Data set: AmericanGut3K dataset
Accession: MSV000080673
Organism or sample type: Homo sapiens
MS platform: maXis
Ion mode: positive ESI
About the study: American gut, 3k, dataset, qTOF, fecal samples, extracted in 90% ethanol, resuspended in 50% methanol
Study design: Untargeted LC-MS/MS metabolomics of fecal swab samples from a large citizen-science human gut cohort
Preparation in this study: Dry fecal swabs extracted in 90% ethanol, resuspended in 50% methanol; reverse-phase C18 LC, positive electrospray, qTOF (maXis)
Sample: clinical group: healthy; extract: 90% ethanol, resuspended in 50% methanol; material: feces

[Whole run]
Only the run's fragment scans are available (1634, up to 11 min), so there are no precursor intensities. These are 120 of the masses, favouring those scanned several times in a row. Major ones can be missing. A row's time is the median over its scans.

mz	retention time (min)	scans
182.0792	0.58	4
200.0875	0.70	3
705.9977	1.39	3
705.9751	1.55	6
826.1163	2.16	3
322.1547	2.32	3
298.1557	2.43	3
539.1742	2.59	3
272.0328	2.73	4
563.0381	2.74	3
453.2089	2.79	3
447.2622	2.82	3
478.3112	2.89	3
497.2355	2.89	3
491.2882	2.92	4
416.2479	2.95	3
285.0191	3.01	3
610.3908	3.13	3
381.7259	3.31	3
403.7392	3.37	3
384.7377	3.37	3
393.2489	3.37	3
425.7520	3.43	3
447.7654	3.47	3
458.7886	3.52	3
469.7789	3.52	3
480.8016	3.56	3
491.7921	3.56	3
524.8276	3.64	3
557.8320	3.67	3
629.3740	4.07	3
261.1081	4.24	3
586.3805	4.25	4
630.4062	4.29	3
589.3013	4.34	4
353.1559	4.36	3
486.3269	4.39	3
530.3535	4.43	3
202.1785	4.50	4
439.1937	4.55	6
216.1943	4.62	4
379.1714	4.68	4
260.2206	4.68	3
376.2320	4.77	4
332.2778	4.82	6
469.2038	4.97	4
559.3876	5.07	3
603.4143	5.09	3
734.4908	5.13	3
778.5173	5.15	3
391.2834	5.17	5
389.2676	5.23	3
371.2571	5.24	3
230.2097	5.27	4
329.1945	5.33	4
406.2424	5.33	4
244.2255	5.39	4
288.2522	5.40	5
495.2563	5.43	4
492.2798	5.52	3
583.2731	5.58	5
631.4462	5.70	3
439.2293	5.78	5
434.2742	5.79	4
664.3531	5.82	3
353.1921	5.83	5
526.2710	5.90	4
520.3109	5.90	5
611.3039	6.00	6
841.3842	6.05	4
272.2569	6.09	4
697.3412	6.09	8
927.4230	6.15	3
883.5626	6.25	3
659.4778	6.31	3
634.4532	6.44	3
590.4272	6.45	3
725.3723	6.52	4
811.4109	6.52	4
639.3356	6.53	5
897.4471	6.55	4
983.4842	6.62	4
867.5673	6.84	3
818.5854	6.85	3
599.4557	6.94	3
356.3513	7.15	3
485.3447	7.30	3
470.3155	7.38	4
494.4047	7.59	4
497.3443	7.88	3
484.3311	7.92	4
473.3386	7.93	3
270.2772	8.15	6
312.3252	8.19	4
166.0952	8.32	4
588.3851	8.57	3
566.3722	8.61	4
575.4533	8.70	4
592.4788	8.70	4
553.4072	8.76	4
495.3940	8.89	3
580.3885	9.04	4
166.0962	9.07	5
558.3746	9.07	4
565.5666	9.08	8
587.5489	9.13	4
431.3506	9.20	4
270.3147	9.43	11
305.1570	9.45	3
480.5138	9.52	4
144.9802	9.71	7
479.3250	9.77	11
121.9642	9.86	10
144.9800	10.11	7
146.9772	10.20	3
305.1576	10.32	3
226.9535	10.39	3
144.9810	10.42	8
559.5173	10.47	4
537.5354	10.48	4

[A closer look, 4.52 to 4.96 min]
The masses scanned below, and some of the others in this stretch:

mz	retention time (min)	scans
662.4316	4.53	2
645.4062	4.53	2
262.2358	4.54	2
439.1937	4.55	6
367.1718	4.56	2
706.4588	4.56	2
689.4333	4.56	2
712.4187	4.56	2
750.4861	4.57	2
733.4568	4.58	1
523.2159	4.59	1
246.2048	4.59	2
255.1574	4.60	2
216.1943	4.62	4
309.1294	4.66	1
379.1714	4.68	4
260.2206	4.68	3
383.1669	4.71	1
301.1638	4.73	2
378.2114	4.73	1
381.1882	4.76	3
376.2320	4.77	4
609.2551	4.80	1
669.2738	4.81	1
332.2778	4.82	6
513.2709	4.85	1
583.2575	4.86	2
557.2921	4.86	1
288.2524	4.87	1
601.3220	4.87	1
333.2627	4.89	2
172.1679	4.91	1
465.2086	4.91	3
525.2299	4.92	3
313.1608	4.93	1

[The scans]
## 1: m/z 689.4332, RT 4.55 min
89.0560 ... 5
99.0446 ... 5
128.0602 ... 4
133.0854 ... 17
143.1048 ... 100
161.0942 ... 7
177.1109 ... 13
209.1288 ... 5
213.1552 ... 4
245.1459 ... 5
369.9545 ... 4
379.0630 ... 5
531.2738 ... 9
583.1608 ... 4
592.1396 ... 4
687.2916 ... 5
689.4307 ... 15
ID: Ion formula probably C32H65O15+. This ion alone may not settle the call. Some main peaks are unassigned, so the spectrum may be mixed.

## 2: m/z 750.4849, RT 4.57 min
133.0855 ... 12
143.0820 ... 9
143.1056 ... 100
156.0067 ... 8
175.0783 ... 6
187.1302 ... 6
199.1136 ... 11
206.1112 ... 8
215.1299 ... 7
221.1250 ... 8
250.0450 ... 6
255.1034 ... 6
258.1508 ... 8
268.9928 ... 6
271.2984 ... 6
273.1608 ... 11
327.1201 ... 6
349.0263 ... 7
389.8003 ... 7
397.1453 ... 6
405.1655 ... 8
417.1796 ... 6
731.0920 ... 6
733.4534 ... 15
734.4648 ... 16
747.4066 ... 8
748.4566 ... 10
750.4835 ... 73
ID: Ion formula probably C34H72NO16+. This scan alone may not settle the call. Confidence 0.70.
Chance of each structure for C34H68O16 [M+NH4]+:
- CCCCCC(=O)OCCOCCOCCOCCOCCOCCOCCOCCOCCOCCOCCOCCOCCOCCO (in silico) (0.13)
- something else (0.87)
Peak formulas, by exact mass:
- 750.4835 C34H72NO16+ precursor
- 733.4534 C34H69O16+ (loss of NH3)
- 327.1201 C19H19O5+
- 271.2984 C18H39O+
- 143.1056 C8H15O2+

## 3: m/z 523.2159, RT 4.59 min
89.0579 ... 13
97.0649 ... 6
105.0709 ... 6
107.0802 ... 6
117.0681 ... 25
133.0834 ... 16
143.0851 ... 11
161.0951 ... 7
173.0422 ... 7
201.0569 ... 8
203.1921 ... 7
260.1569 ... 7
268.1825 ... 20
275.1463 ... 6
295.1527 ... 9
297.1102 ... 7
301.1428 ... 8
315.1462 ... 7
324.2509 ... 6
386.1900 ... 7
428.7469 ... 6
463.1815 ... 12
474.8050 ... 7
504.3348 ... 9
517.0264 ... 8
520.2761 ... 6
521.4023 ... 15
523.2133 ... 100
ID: Ion formula probably C24H36NaO11+. This scan alone may not settle the call.

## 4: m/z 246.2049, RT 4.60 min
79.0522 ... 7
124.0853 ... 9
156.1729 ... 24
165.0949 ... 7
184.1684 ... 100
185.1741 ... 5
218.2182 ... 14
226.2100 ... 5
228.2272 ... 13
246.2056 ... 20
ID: Likely formula C13H27NO3 ([M+H]+, ion C13H28NO3+). This scan alone may not settle the call. Confidence 0.71.
Peak formulas, by exact mass:
- 246.2056 C13H28NO3+ precursor
- 184.1684 C11H22NO+ (loss of C2H6O2)

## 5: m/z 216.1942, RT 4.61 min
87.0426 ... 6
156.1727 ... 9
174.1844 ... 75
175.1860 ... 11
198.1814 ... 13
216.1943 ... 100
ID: Likely formula C12H25NO2 ([M+H]+, ion C12H26NO2+). This scan alone may not settle the call. Confidence 0.82.
Chance of each structure for C12H25NO2 [M+H]+:
- CC(=O)NCCCCCCCCCCO (in silico) (0.12)
- CCCCCCCCN(CCO)C(C)=O (in silico) (0.03)
- something else (0.85)
Peak formulas, by exact mass:
- 216.1943 C12H26NO2+ precursor
- 174.1844 C10H24NO+ (loss of C2H2O)

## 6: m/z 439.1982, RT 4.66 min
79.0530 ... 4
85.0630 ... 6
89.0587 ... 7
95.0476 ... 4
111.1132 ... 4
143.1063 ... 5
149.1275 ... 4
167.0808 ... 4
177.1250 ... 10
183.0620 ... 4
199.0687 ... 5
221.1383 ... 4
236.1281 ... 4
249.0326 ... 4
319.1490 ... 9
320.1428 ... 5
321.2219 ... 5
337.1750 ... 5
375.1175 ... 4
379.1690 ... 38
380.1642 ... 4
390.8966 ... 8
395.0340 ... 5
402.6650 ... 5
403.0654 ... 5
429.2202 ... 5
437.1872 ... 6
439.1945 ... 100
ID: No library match. Formula: undetermined. By mass alone: 149.1275 C6H17N2O2+, 89.0587 C4H9O2+.

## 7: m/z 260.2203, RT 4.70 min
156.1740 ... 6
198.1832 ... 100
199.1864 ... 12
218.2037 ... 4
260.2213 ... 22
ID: Ion formula probably C14H30NO3+. This scan alone may not settle the call. Some main peaks are unassigned, so the spectrum may be mixed.

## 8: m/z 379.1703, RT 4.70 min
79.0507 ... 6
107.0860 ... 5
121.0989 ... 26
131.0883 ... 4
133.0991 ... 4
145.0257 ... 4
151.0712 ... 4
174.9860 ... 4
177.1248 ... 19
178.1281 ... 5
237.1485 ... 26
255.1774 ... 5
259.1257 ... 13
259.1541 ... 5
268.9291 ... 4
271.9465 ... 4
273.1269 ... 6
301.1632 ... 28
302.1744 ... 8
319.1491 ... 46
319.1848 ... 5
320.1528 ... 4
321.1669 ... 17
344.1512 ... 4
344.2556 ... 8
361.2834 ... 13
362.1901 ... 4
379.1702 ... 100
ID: Likely formula C18H28O7 ([M+Na]+, ion C18H28NaO7+). This scan alone may not settle the call. Confidence 0.92.
Peak formulas, by exact mass:
- 379.1702 C18H28NaO7+ precursor
- 319.1491 C16H24NaO5+ (loss of C2H4O2)
- 259.1541 C13H23O5+
- 237.1485 C14H21O3+
- 174.9860 C5H3O7+
- 145.0257 C7H6NaO2+
- 107.0860 C8H11+

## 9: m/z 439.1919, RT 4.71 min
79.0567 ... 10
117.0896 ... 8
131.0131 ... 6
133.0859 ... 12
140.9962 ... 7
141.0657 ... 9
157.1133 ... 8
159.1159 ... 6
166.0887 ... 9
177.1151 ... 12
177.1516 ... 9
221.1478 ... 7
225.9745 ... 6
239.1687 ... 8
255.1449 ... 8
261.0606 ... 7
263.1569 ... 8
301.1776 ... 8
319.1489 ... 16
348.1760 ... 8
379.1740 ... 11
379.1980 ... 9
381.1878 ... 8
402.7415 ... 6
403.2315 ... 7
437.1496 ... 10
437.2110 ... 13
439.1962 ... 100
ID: Ion formula probably C20H32NaO9+. This scan alone may not settle the call.

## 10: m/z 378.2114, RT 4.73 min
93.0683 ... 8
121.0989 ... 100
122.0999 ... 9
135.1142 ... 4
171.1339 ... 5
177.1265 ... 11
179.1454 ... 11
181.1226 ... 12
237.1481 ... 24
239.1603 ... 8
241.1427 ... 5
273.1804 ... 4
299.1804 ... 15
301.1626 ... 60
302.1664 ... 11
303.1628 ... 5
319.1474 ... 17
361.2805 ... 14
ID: Composition C17H32NO8+; not identified further. This scan alone may not settle the call. Some main peaks are unassigned, so the spectrum may be mixed.

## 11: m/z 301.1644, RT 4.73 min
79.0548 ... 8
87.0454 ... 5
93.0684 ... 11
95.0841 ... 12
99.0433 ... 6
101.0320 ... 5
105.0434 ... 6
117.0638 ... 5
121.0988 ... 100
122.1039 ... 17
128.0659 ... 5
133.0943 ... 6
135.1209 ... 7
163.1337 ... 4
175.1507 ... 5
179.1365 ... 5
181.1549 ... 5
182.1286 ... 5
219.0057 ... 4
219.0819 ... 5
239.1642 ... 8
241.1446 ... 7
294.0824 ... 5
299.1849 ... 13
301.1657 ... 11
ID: Composition C15H25O6+; not identified further. This scan alone may not settle the call. Some main peaks are unassigned, so the spectrum may be mixed.

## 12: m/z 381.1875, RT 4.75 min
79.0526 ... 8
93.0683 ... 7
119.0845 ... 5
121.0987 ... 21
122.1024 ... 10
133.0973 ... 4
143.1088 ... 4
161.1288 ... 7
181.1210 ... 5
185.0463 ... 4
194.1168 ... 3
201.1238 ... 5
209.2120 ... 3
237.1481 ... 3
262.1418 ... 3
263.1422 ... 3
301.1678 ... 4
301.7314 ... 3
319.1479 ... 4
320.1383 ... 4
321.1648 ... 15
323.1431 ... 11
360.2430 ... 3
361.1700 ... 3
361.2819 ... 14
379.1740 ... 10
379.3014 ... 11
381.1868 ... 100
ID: Ion formula probably C18H30NaO7+.

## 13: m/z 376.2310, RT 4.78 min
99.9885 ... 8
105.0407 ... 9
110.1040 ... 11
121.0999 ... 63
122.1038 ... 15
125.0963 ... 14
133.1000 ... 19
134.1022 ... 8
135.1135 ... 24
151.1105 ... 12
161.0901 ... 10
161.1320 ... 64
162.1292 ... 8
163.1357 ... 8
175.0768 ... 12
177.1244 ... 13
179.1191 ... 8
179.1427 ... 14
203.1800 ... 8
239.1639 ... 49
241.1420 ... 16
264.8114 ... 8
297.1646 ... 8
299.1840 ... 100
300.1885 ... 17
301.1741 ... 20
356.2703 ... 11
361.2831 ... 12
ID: Likely formula C18H30O7 ([M+NH4]+, ion C18H34NO7+). This scan alone may not settle the call. Confidence 0.80.
Peak formulas, by exact mass:
- 299.1840 C16H27O5+ (loss of C2H7NO2)
- 241.1420 C13H21O4+
- 239.1639 C14H23O3+
- 203.1800 C15H23+
- 179.1427 C12H19O+
- 161.1320 C12H17+
- 151.1105 C10H15O+
- 133.1000 C10H13+
- 125.0963 C8H13O+
- 121.0999 C9H13+

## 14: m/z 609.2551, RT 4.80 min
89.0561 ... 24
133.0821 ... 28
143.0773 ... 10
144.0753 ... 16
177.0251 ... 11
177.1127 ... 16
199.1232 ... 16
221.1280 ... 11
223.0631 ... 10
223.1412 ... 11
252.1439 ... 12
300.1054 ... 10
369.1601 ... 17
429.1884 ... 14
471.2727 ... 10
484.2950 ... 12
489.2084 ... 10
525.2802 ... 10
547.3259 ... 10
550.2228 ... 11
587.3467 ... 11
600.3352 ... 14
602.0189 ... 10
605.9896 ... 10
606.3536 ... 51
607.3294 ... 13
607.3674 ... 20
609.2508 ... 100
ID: Ion formula probably C28H42NaO13+. This scan alone may not settle the call.

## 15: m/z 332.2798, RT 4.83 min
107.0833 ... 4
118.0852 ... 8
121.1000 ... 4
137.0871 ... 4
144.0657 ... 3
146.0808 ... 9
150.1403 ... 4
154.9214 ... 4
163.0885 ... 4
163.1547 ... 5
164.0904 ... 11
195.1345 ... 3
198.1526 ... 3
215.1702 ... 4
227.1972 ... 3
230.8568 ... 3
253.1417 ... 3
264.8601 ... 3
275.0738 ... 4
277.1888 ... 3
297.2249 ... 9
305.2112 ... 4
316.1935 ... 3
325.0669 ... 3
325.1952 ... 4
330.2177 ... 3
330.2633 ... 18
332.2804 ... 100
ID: Ion formula probably C18H38NO4+. This scan alone may not settle the call.

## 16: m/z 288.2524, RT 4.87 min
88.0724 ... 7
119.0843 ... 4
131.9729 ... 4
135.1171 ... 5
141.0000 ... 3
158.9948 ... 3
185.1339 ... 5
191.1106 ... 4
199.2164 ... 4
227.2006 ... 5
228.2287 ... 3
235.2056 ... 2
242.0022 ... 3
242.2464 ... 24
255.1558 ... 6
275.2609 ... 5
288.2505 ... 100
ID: Likely formula C16H33NO3 ([M+H]+, ion C16H34NO3+).

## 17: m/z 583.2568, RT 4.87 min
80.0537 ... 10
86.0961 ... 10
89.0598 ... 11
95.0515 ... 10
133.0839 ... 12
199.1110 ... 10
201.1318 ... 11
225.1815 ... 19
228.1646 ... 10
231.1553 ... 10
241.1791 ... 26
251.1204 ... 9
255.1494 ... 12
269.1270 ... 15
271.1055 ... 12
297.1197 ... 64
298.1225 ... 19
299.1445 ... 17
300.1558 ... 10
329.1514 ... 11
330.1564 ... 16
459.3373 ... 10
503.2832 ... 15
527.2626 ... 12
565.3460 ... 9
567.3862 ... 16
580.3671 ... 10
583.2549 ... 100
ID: Ion formula probably C33H35N4O6+. Confidence 0.58.
Peak formulas, by exact mass:
- 583.2549 C33H35N4O6+ precursor
- 527.2626 C31H35N4O4+ (loss of C2O2)
- 330.1564 C18H22N2O4+•
- 300.1558 C13H22N3O5+
- 297.1197 C12H17N4O5+
- 271.1055 C15H15N2O3+
- 269.1270 C16H17N2O2+
- 255.1494 C16H19N2O+
- 241.1791 C14H25O3+
- 199.1110 C14H15O+
- 86.0961 C5H12N+

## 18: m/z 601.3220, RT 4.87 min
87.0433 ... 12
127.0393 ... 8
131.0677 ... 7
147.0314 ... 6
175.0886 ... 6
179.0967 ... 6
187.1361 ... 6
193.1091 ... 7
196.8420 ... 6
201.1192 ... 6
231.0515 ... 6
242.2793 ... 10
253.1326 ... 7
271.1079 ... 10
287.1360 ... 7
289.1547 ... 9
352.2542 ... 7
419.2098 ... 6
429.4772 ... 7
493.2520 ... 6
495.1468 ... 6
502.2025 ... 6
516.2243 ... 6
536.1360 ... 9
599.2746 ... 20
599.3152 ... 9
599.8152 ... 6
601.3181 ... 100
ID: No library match. Formula: undetermined. By mass alone: 127.0393 C6H7O3+, 87.0433 C4H7O2+.

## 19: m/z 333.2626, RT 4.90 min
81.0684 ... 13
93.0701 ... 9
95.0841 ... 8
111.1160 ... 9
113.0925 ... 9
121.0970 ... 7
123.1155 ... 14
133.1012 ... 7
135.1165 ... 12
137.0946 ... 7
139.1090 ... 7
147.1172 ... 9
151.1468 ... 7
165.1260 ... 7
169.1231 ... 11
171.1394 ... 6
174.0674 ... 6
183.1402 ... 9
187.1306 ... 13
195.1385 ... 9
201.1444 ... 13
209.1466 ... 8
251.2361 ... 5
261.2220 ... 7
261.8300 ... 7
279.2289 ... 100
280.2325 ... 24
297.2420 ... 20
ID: Composition C18H37O5+; not identified further. This scan alone may not settle the call.

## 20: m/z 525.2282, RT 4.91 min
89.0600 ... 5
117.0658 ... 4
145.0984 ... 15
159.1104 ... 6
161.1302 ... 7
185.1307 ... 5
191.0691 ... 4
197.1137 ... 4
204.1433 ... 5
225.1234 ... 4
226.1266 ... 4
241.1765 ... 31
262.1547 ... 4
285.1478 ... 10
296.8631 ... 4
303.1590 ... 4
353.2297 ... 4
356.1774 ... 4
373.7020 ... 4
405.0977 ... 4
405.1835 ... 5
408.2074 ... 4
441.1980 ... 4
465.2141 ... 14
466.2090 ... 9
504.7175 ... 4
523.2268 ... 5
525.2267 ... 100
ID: Ion formula probably C24H38NaO11+. This scan alone may not settle the call.

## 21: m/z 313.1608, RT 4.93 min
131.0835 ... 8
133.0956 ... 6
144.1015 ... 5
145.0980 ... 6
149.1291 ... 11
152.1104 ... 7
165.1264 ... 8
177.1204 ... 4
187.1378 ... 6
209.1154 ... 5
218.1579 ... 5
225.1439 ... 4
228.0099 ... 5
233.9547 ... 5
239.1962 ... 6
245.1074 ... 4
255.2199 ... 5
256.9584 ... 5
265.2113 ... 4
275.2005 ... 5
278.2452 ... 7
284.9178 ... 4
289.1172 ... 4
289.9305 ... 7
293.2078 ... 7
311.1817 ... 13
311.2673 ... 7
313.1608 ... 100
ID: Ion formula probably C14H26NaO6+. This scan alone may not settle the call.

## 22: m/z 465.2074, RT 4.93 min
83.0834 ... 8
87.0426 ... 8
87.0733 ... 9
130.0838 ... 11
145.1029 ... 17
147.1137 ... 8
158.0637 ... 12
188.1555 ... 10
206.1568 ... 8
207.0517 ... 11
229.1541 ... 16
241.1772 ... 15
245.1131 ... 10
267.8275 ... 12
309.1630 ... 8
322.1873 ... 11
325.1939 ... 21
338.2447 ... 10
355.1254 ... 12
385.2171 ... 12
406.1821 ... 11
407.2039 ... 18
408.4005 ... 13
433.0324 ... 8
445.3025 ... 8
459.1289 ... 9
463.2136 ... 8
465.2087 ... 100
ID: Ion formula probably C22H34NaO9+. This scan alone may not settle the call.

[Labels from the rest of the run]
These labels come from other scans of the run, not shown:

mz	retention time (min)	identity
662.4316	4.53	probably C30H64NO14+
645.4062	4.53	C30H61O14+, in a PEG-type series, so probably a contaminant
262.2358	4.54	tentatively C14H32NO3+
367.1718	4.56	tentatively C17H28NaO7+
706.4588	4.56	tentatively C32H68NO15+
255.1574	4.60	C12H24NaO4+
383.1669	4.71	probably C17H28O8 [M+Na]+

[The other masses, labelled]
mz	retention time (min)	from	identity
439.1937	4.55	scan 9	tentatively C20H32NaO9+
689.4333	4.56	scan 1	tentatively C32H65O15+ (the spectrum may be mixed), in a PEG-type series, so probably a contaminant
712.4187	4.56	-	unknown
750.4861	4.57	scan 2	tentatively C34H72NO16+
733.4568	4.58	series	likely an ethoxylated polymer, in a series with steps of C2H4O
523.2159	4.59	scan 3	tentatively C24H36NaO11+
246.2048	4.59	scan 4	probably C13H27NO3 [M+H]+
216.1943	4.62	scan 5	probably C12H25NO2 [M+H]+
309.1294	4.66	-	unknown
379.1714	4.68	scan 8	probably C18H28O7 [M+Na]+
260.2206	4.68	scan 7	tentatively C14H30NO3+ (the spectrum may be mixed)
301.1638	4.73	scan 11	probably C15H25O6+ (the spectrum may be mixed)
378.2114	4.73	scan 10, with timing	probably [M+NH4]+ of the molecule that gives 383.1669 (C17H28O8)
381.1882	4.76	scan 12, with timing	probably [M+Na]+ of the molecule that gives 376.2320 (C18H30O7)
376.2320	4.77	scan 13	probably C18H30O7 [M+NH4]+
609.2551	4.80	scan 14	tentatively C28H42NaO13+
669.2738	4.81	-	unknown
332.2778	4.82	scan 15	tentatively C18H38NO4+
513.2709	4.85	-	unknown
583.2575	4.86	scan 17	tentatively C33H35N4O6+
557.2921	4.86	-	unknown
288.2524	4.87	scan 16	probably C16H33NO3 [M+H]+
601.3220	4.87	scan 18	unknown
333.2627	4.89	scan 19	probably C18H37O5+
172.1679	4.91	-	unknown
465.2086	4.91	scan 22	tentatively C22H34NaO9+
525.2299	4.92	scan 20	tentatively C24H38NaO11+
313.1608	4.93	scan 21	tentatively C14H26NaO6+

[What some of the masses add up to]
- At 4.71 min, 2 masses probably come from one molecule, C17H28O8: 383.1669 [M+Na]+ and 378.2114 [M+NH4]+.
- At 4.77 min, 2 masses probably come from one molecule, C18H30O7: 376.2320 [M+NH4]+ and 381.1882 [M+Na]+.